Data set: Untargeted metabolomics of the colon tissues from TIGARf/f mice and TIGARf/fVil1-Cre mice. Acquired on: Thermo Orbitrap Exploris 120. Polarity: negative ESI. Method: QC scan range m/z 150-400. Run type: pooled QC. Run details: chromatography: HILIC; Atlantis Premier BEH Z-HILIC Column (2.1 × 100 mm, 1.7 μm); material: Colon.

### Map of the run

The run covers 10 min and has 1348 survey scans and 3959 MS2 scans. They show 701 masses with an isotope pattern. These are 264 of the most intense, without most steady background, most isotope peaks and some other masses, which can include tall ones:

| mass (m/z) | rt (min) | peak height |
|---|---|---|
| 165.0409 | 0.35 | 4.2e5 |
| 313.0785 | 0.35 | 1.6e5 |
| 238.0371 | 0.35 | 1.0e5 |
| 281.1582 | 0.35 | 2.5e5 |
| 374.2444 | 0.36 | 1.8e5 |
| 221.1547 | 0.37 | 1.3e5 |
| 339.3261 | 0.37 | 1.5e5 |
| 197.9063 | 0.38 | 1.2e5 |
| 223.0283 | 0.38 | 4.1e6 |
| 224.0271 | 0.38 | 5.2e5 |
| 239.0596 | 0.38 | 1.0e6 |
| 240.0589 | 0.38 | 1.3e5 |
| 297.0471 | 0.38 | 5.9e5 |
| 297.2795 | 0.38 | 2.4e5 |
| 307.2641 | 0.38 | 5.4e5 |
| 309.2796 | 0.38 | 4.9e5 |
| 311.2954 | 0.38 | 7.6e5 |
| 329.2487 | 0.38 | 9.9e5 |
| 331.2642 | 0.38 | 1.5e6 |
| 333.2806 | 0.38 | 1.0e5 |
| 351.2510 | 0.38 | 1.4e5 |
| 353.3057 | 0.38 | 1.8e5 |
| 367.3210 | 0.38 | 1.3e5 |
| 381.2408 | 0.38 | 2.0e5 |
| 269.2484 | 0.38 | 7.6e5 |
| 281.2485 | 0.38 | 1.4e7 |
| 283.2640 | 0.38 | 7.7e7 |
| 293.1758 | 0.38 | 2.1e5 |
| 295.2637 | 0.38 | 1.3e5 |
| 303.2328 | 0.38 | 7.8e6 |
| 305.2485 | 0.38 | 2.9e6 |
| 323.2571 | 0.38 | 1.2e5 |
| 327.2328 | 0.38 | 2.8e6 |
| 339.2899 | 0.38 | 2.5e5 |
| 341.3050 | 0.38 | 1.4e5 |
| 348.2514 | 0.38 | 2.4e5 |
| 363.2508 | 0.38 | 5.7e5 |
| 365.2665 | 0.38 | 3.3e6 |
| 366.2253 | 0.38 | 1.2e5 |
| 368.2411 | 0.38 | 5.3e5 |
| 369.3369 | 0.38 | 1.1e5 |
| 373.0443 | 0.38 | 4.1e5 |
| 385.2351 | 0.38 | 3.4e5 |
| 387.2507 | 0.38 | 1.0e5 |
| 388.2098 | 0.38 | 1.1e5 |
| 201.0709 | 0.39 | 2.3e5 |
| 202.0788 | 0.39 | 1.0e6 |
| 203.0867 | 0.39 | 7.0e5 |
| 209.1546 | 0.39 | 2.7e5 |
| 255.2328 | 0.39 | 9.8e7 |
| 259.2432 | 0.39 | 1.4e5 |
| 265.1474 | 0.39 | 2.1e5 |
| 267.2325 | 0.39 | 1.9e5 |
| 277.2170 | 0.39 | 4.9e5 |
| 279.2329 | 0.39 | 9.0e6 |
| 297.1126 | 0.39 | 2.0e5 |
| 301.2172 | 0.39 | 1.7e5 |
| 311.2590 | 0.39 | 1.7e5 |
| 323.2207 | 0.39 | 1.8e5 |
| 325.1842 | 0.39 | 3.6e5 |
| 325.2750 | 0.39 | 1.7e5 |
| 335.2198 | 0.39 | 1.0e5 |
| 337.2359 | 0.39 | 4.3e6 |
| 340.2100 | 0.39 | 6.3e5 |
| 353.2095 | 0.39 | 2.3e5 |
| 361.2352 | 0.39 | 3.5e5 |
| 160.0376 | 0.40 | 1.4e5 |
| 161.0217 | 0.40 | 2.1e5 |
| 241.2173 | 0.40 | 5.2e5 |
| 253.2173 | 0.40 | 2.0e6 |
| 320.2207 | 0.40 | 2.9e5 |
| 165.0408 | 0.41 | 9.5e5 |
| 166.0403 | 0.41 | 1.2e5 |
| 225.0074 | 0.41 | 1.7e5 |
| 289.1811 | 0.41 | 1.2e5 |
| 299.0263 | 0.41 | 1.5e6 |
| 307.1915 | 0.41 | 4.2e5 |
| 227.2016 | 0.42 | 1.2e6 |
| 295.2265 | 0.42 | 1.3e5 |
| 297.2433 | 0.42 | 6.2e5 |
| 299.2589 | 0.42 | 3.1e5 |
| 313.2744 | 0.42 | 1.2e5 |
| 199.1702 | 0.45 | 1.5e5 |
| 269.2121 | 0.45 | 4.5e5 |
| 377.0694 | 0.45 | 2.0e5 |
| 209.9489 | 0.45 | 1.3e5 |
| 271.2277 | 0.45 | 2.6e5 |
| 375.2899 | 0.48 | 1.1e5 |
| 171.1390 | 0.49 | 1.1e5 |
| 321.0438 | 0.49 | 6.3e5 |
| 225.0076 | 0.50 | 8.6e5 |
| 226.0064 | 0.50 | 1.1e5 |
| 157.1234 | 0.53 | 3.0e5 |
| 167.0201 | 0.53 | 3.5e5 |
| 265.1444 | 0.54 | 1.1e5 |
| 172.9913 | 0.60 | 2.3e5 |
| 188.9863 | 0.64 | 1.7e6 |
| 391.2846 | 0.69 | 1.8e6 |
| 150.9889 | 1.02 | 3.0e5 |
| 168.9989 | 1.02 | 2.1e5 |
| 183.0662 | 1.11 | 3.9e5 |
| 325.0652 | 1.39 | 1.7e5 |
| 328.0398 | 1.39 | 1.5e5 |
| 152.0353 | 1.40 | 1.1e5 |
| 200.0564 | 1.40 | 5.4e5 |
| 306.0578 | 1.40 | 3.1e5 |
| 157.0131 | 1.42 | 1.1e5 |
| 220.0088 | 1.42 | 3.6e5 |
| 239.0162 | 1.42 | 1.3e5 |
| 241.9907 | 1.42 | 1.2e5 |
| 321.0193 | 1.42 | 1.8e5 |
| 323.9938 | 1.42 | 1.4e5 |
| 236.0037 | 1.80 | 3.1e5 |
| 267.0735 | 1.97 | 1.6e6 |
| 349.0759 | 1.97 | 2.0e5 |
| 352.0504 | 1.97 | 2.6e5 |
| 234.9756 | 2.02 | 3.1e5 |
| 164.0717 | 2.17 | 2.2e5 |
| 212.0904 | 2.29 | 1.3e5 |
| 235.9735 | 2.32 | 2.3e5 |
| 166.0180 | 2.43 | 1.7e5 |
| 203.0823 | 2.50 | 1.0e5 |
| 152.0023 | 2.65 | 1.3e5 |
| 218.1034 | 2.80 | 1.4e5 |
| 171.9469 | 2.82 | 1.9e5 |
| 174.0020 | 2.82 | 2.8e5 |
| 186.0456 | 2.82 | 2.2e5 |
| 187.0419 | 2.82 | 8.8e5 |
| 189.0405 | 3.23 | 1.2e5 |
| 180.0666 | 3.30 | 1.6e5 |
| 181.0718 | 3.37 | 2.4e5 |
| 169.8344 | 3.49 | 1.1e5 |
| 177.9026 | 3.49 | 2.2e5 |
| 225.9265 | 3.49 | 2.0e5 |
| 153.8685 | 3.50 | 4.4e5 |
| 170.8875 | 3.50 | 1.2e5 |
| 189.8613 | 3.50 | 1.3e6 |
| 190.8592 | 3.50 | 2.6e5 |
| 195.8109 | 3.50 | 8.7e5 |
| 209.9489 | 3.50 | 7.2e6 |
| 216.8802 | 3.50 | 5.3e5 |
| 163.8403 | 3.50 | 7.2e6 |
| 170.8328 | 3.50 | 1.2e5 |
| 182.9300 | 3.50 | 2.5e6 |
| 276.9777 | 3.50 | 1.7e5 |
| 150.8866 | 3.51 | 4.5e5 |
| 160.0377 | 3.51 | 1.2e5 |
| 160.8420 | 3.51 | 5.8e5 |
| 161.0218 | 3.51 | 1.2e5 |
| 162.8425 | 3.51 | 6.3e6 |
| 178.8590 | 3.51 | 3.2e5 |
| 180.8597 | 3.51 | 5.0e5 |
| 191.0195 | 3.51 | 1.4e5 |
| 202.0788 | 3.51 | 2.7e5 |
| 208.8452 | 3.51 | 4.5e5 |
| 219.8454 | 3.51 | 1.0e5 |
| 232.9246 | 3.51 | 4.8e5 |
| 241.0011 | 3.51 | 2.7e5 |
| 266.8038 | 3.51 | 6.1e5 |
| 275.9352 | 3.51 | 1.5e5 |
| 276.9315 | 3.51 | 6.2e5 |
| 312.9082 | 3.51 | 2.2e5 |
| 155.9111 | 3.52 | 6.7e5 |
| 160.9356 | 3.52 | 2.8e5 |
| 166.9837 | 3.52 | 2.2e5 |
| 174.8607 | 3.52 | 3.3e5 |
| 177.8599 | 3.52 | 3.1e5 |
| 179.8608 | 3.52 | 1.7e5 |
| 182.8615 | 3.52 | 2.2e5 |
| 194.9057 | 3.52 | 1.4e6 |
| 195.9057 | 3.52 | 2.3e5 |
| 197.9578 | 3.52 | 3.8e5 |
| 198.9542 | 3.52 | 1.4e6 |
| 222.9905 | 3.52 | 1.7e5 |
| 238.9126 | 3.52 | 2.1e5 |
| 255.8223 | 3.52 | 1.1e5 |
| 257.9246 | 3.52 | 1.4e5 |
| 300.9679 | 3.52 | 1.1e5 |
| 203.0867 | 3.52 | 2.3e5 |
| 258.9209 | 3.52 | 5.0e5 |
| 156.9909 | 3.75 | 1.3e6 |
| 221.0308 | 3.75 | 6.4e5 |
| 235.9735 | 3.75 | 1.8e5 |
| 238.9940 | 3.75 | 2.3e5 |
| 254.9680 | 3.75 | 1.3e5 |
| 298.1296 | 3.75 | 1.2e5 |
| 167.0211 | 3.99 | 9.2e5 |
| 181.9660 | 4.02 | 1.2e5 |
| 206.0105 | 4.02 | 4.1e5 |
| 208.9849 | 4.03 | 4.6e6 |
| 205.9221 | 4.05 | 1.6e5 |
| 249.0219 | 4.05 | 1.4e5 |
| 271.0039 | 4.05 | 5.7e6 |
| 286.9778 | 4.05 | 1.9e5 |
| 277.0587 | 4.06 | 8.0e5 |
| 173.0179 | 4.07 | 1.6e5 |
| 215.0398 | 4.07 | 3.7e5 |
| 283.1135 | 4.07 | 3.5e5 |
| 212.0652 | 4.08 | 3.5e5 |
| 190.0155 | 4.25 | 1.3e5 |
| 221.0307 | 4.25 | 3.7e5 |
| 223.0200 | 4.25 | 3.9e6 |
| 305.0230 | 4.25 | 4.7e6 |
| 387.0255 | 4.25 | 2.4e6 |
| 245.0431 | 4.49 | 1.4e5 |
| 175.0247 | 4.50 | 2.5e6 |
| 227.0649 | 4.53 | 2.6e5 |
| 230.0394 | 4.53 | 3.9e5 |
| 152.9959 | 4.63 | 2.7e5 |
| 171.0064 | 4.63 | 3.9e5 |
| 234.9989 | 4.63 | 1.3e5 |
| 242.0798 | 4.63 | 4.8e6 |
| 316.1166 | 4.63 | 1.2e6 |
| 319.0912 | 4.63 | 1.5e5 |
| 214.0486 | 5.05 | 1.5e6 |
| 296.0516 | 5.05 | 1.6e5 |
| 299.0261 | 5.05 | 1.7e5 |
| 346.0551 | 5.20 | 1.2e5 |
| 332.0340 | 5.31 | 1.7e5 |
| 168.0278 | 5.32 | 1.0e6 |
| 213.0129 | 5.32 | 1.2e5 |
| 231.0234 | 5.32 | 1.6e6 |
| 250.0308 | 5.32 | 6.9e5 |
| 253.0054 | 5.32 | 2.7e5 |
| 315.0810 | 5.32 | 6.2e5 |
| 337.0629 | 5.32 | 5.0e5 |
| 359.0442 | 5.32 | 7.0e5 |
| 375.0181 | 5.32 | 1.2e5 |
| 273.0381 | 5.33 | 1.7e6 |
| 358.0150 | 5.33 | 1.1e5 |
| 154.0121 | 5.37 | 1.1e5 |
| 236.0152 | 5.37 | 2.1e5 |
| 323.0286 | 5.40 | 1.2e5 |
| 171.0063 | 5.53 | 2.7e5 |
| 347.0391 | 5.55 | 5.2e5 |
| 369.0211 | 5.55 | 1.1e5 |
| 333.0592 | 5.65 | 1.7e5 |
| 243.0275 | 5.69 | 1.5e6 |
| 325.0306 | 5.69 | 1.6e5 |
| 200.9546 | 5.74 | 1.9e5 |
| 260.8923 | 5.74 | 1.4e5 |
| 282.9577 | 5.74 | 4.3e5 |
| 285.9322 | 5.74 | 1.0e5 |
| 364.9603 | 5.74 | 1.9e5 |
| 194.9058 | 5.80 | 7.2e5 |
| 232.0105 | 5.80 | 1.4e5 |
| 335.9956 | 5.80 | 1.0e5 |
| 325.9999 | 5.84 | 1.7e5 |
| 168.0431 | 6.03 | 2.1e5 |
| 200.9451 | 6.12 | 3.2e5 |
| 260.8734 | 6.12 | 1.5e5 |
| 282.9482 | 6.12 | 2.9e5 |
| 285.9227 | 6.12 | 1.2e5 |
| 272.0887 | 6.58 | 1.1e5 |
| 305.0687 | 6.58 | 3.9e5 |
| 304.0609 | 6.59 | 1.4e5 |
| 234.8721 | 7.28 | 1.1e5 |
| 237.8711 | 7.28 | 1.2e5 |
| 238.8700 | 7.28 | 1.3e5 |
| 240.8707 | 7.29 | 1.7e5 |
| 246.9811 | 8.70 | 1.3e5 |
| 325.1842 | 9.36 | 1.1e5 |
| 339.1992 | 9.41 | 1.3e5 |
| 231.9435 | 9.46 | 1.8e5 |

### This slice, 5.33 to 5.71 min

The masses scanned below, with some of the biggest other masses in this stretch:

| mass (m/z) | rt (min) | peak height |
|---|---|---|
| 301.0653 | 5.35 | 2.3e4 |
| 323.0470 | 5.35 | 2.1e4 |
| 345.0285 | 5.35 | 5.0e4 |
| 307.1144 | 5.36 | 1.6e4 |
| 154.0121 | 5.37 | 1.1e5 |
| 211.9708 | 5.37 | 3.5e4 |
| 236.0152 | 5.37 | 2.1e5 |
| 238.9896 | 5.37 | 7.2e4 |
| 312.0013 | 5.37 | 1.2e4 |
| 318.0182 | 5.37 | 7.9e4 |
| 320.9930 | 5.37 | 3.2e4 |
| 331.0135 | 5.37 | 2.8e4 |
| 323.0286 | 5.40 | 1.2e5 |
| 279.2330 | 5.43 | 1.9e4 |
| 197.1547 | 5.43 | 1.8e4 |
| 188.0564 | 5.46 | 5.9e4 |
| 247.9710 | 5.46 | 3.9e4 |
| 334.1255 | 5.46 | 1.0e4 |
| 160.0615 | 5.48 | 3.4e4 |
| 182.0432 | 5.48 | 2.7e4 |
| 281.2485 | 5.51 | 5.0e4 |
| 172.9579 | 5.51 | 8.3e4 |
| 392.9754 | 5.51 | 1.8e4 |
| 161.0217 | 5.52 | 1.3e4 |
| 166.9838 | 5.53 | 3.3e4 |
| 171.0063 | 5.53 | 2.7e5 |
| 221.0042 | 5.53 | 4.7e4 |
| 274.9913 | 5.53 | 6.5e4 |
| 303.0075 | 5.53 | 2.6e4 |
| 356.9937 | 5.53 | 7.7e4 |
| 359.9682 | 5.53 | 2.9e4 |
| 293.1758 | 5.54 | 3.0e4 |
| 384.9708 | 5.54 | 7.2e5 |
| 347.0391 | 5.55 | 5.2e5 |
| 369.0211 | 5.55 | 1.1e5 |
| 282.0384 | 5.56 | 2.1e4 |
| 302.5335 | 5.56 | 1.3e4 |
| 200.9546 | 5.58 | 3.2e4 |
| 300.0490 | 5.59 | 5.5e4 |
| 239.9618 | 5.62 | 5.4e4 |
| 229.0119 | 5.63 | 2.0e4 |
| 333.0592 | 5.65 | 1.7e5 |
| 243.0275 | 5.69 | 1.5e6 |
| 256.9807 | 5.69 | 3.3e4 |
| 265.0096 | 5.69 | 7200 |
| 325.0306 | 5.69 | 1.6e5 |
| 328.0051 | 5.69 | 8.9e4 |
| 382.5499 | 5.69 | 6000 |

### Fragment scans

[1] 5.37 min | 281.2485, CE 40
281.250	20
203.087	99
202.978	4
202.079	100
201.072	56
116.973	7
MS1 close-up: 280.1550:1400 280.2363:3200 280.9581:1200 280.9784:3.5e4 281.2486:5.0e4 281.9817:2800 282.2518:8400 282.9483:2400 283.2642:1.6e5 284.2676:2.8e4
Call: Ion formula C18H33O2-; adduct and structure open. Some main peaks are unassigned, so the spectrum may be mixed.

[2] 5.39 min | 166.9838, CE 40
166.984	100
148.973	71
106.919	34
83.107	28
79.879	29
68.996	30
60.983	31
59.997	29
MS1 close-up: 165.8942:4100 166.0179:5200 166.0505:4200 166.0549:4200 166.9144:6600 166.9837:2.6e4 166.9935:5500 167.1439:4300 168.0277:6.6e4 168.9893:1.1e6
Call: Likely inorganic or metal-containing ion. Estimated probability 0.65. The spectrum may be mixed.

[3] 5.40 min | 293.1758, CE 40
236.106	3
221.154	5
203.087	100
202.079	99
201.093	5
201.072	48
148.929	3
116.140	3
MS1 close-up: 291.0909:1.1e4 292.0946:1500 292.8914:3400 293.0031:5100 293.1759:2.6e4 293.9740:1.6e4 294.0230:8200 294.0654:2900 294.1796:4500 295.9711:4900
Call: Ion formula probably C17H25O4-. Some main peaks are unassigned, so the spectrum may be mixed.

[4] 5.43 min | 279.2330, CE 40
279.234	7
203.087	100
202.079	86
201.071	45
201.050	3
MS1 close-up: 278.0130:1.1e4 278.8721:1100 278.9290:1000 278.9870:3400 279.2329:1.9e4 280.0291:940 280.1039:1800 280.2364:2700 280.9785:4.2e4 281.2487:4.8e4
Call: Ion formula probably C18H31O2-. Some main peaks are unassigned, so the spectrum may be mixed.

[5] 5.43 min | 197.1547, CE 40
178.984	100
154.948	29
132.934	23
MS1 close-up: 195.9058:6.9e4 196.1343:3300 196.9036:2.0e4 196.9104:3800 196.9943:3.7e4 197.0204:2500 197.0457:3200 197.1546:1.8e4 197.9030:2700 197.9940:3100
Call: Ion formula probably C12H21O2-. Some main peaks are unassigned, so the spectrum may be mixed. The spectrum may be mixed.

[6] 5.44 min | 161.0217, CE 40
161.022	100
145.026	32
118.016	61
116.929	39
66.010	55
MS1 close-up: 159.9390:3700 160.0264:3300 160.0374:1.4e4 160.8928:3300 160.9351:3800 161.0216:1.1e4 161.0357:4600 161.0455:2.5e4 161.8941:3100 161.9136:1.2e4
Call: C5HN6O-; most likely C5H2N6O as [M-H]-. No structure assigned. Estimated probability 0.76. The spectrum may be mixed.

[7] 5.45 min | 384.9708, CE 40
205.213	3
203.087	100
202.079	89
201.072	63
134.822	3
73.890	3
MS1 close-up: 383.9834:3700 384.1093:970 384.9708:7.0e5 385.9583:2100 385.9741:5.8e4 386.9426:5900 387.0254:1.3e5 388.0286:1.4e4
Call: Candidate ion formulas, none certain: C16H11Cl2O5S- 0.17. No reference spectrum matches.

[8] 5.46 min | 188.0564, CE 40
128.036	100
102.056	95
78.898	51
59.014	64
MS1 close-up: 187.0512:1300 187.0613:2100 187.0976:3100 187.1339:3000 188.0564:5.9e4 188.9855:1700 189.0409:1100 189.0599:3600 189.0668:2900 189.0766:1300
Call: Ion formula C7H10NO5-; adduct and structure open. Estimated probability 1.00.
Fragment ions:
  59.014 C2H3O2-
  102.056 C4H8NO2-
  128.036 C5H6NO3-

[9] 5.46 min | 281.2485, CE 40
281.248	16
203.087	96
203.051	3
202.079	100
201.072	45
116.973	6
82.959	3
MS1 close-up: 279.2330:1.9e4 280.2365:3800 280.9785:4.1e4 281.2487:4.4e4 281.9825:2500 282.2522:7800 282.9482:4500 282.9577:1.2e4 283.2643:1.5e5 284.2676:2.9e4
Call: Ion formula C18H33O2-; adduct and structure open. Some main peaks are unassigned, so the spectrum may be mixed. The spectrum may be mixed.

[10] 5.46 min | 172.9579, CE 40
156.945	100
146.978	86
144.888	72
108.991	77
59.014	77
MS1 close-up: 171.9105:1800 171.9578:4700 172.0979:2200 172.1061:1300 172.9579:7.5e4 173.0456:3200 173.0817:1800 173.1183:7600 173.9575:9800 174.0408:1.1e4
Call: Likely inorganic or metal-containing ion. Estimated probability 0.65.

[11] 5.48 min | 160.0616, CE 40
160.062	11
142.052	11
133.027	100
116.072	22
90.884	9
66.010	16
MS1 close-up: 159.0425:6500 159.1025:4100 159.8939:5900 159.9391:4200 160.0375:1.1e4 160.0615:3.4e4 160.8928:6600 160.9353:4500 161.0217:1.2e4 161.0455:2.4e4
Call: C6H10NO4-; most likely C6H11NO4 as [M-H]-. No structure assigned.

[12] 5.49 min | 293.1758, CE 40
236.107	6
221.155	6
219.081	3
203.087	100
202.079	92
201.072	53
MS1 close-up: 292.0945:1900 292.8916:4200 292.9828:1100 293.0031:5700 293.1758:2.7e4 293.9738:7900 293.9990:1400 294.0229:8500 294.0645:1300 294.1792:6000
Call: Ion formula probably C17H25O4-. Some main peaks are unassigned, so the spectrum may be mixed.

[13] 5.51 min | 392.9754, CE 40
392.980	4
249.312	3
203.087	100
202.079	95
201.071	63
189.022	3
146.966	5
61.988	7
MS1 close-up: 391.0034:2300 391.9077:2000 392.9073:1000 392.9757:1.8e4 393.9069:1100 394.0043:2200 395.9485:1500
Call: Candidate ion formulas, none certain: C18H11Cl2O4S- 0.24. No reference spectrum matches.

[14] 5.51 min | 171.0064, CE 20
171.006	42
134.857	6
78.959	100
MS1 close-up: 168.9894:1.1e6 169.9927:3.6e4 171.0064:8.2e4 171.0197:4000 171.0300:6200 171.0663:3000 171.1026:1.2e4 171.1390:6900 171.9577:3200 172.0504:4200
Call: C3H8O6P-; most likely C3H9O6P as [M-H]-. No structure assigned. A better scan would help confirm this. Estimated probability 0.91.
Candidates for C3H9O6P [M-H]-, with the chance of each:
  0.31 Glycerol 3-phosphate, O=P(O)(O)OCC(O)CO
  0.06 Glycerol 2-phosphate, O=P(O)(O)OC(CO)CO
  0.63 none of these
Fragment ions:
  78.959 O3P-
  171.006 precursor

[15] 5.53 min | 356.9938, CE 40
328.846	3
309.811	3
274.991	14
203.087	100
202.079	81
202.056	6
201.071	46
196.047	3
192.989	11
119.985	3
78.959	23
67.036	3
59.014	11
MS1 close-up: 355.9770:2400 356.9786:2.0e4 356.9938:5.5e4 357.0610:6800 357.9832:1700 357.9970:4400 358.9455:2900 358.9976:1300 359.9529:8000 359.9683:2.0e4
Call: Candidate ion formulas, none certain: C18H11BrFO2- 0.16. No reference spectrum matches.

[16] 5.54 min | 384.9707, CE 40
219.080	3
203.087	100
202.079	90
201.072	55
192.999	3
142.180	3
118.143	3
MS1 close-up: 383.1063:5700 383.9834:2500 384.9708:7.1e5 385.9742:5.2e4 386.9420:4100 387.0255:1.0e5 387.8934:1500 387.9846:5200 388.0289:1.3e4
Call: Candidate ion formulas, none certain: C16H11Cl2O5S- 0.19. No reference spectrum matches.

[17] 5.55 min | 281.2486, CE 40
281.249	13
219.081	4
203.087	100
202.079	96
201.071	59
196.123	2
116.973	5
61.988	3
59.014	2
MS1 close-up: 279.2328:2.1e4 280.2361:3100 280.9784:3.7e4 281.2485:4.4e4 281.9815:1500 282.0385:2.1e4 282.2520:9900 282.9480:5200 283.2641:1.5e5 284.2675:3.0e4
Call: Ion formula C18H33O2-; adduct and structure open. Some main peaks are unassigned, so the spectrum may be mixed.

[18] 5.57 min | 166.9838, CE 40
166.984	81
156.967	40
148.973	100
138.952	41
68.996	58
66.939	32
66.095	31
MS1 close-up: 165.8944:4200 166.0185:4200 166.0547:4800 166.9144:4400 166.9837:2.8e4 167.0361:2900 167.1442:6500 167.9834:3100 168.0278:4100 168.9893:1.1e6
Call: Likely inorganic or metal-containing ion. Estimated probability 0.65.

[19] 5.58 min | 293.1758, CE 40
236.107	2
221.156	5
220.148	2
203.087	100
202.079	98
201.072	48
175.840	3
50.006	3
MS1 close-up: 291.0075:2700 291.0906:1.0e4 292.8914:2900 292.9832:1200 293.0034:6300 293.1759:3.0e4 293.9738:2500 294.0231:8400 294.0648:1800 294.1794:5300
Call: Ion formula probably C17H25O4-. Some main peaks are unassigned, so the spectrum may be mixed.

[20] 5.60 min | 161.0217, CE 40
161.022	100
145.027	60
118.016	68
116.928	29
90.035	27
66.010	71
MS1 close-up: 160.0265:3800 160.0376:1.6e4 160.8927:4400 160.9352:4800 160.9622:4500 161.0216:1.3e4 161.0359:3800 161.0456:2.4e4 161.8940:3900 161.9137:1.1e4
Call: C5HN6O-; most likely C5H2N6O as [M-H]-. No structure assigned. Estimated probability 0.76. The spectrum may be mixed.

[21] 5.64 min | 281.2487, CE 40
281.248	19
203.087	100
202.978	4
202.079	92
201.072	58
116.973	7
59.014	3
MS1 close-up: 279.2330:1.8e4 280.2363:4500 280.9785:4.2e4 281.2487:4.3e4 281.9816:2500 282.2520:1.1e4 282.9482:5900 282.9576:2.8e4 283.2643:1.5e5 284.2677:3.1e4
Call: Ion formula C18H33O2-; adduct and structure open. Some main peaks are unassigned, so the spectrum may be mixed. The spectrum may be mixed.

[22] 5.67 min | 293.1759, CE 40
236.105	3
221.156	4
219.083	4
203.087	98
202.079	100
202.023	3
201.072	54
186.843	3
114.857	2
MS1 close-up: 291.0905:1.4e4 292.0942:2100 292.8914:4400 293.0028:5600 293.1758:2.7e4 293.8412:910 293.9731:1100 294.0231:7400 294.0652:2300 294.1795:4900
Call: Ion formula probably C17H25O4-. Some main peaks are unassigned, so the spectrum may be mixed.

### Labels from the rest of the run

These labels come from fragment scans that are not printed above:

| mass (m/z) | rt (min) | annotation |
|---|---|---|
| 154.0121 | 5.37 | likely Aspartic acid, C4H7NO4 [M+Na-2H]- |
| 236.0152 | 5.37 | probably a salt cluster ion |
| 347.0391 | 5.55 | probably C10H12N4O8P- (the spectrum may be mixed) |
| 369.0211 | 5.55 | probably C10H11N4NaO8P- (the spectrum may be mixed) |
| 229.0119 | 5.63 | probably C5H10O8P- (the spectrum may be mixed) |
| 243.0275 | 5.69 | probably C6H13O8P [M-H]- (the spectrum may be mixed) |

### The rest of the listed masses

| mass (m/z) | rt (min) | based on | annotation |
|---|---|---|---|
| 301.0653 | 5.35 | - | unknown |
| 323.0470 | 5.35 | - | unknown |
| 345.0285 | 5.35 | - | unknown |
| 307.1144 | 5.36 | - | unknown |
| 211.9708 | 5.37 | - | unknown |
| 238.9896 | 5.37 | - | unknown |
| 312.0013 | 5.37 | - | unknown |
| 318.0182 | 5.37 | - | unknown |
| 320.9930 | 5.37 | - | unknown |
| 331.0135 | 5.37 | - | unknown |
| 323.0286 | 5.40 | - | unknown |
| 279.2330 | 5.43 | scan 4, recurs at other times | tentatively C18H31O2- (the spectrum may be mixed) (perhaps background, or a peak's tail) |
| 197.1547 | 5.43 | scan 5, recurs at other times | tentatively C12H21O2- (the spectrum may be mixed) (perhaps background, or a peak's tail) |
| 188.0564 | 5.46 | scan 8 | C7H10NO5- |
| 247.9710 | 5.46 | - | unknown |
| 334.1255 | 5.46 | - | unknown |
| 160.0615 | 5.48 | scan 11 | probably C6H11NO4 [M-H]- |
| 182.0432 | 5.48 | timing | probably [M+Na-2H]- of the molecule that gives 160.0615 (C6H11NO4) |
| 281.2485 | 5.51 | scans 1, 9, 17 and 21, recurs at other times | probably C18H33O2- (the spectrum may be mixed) (perhaps background, or a peak's tail) |
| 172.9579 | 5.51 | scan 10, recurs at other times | probably an inorganic or metal-containing ion (perhaps background, or a peak's tail) |
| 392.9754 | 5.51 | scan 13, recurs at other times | unknown (perhaps background, or a peak's tail) |
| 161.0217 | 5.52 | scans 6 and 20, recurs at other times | probably C5H2N6O [M-H]- (the spectrum may be mixed) (perhaps background, or a peak's tail) |
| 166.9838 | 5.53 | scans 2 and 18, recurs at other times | probably an inorganic or metal-containing ion (perhaps background, or a peak's tail) |
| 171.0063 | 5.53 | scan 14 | probably C3H9O6P [M-H]- |
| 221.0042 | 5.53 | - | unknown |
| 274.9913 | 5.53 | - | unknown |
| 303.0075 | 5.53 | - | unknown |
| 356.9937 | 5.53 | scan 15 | unknown |
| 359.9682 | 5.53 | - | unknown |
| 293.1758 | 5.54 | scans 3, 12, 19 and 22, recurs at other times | tentatively C17H25O4- (the spectrum may be mixed) (perhaps background, or a peak's tail) |
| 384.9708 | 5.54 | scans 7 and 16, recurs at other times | unknown (perhaps background, or a peak's tail) |
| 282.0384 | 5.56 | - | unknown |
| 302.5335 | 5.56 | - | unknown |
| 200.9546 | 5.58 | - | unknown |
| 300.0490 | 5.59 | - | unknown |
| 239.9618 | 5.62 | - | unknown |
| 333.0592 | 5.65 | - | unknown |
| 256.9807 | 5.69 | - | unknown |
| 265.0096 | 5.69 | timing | probably [M+Na-2H]- of the molecule that gives 243.0275 (C6H13O8P) |
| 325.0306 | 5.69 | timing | probably [M-H+CH3COONa]- of the molecule that gives 243.0275 (C6H13O8P) |
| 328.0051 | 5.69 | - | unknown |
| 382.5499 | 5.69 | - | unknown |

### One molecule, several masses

- At 5.48 min, 2 masses probably come from one molecule, C6H11NO4: 160.0615 [M-H]- and 182.0432 [M+Na-2H]-.
- At 5.69 min, 3 masses probably come from one molecule, C6H13O8P: 243.0275 [M-H]-, 265.0096 [M+Na-2H]- and 325.0306 [M-H+CH3COONa]-.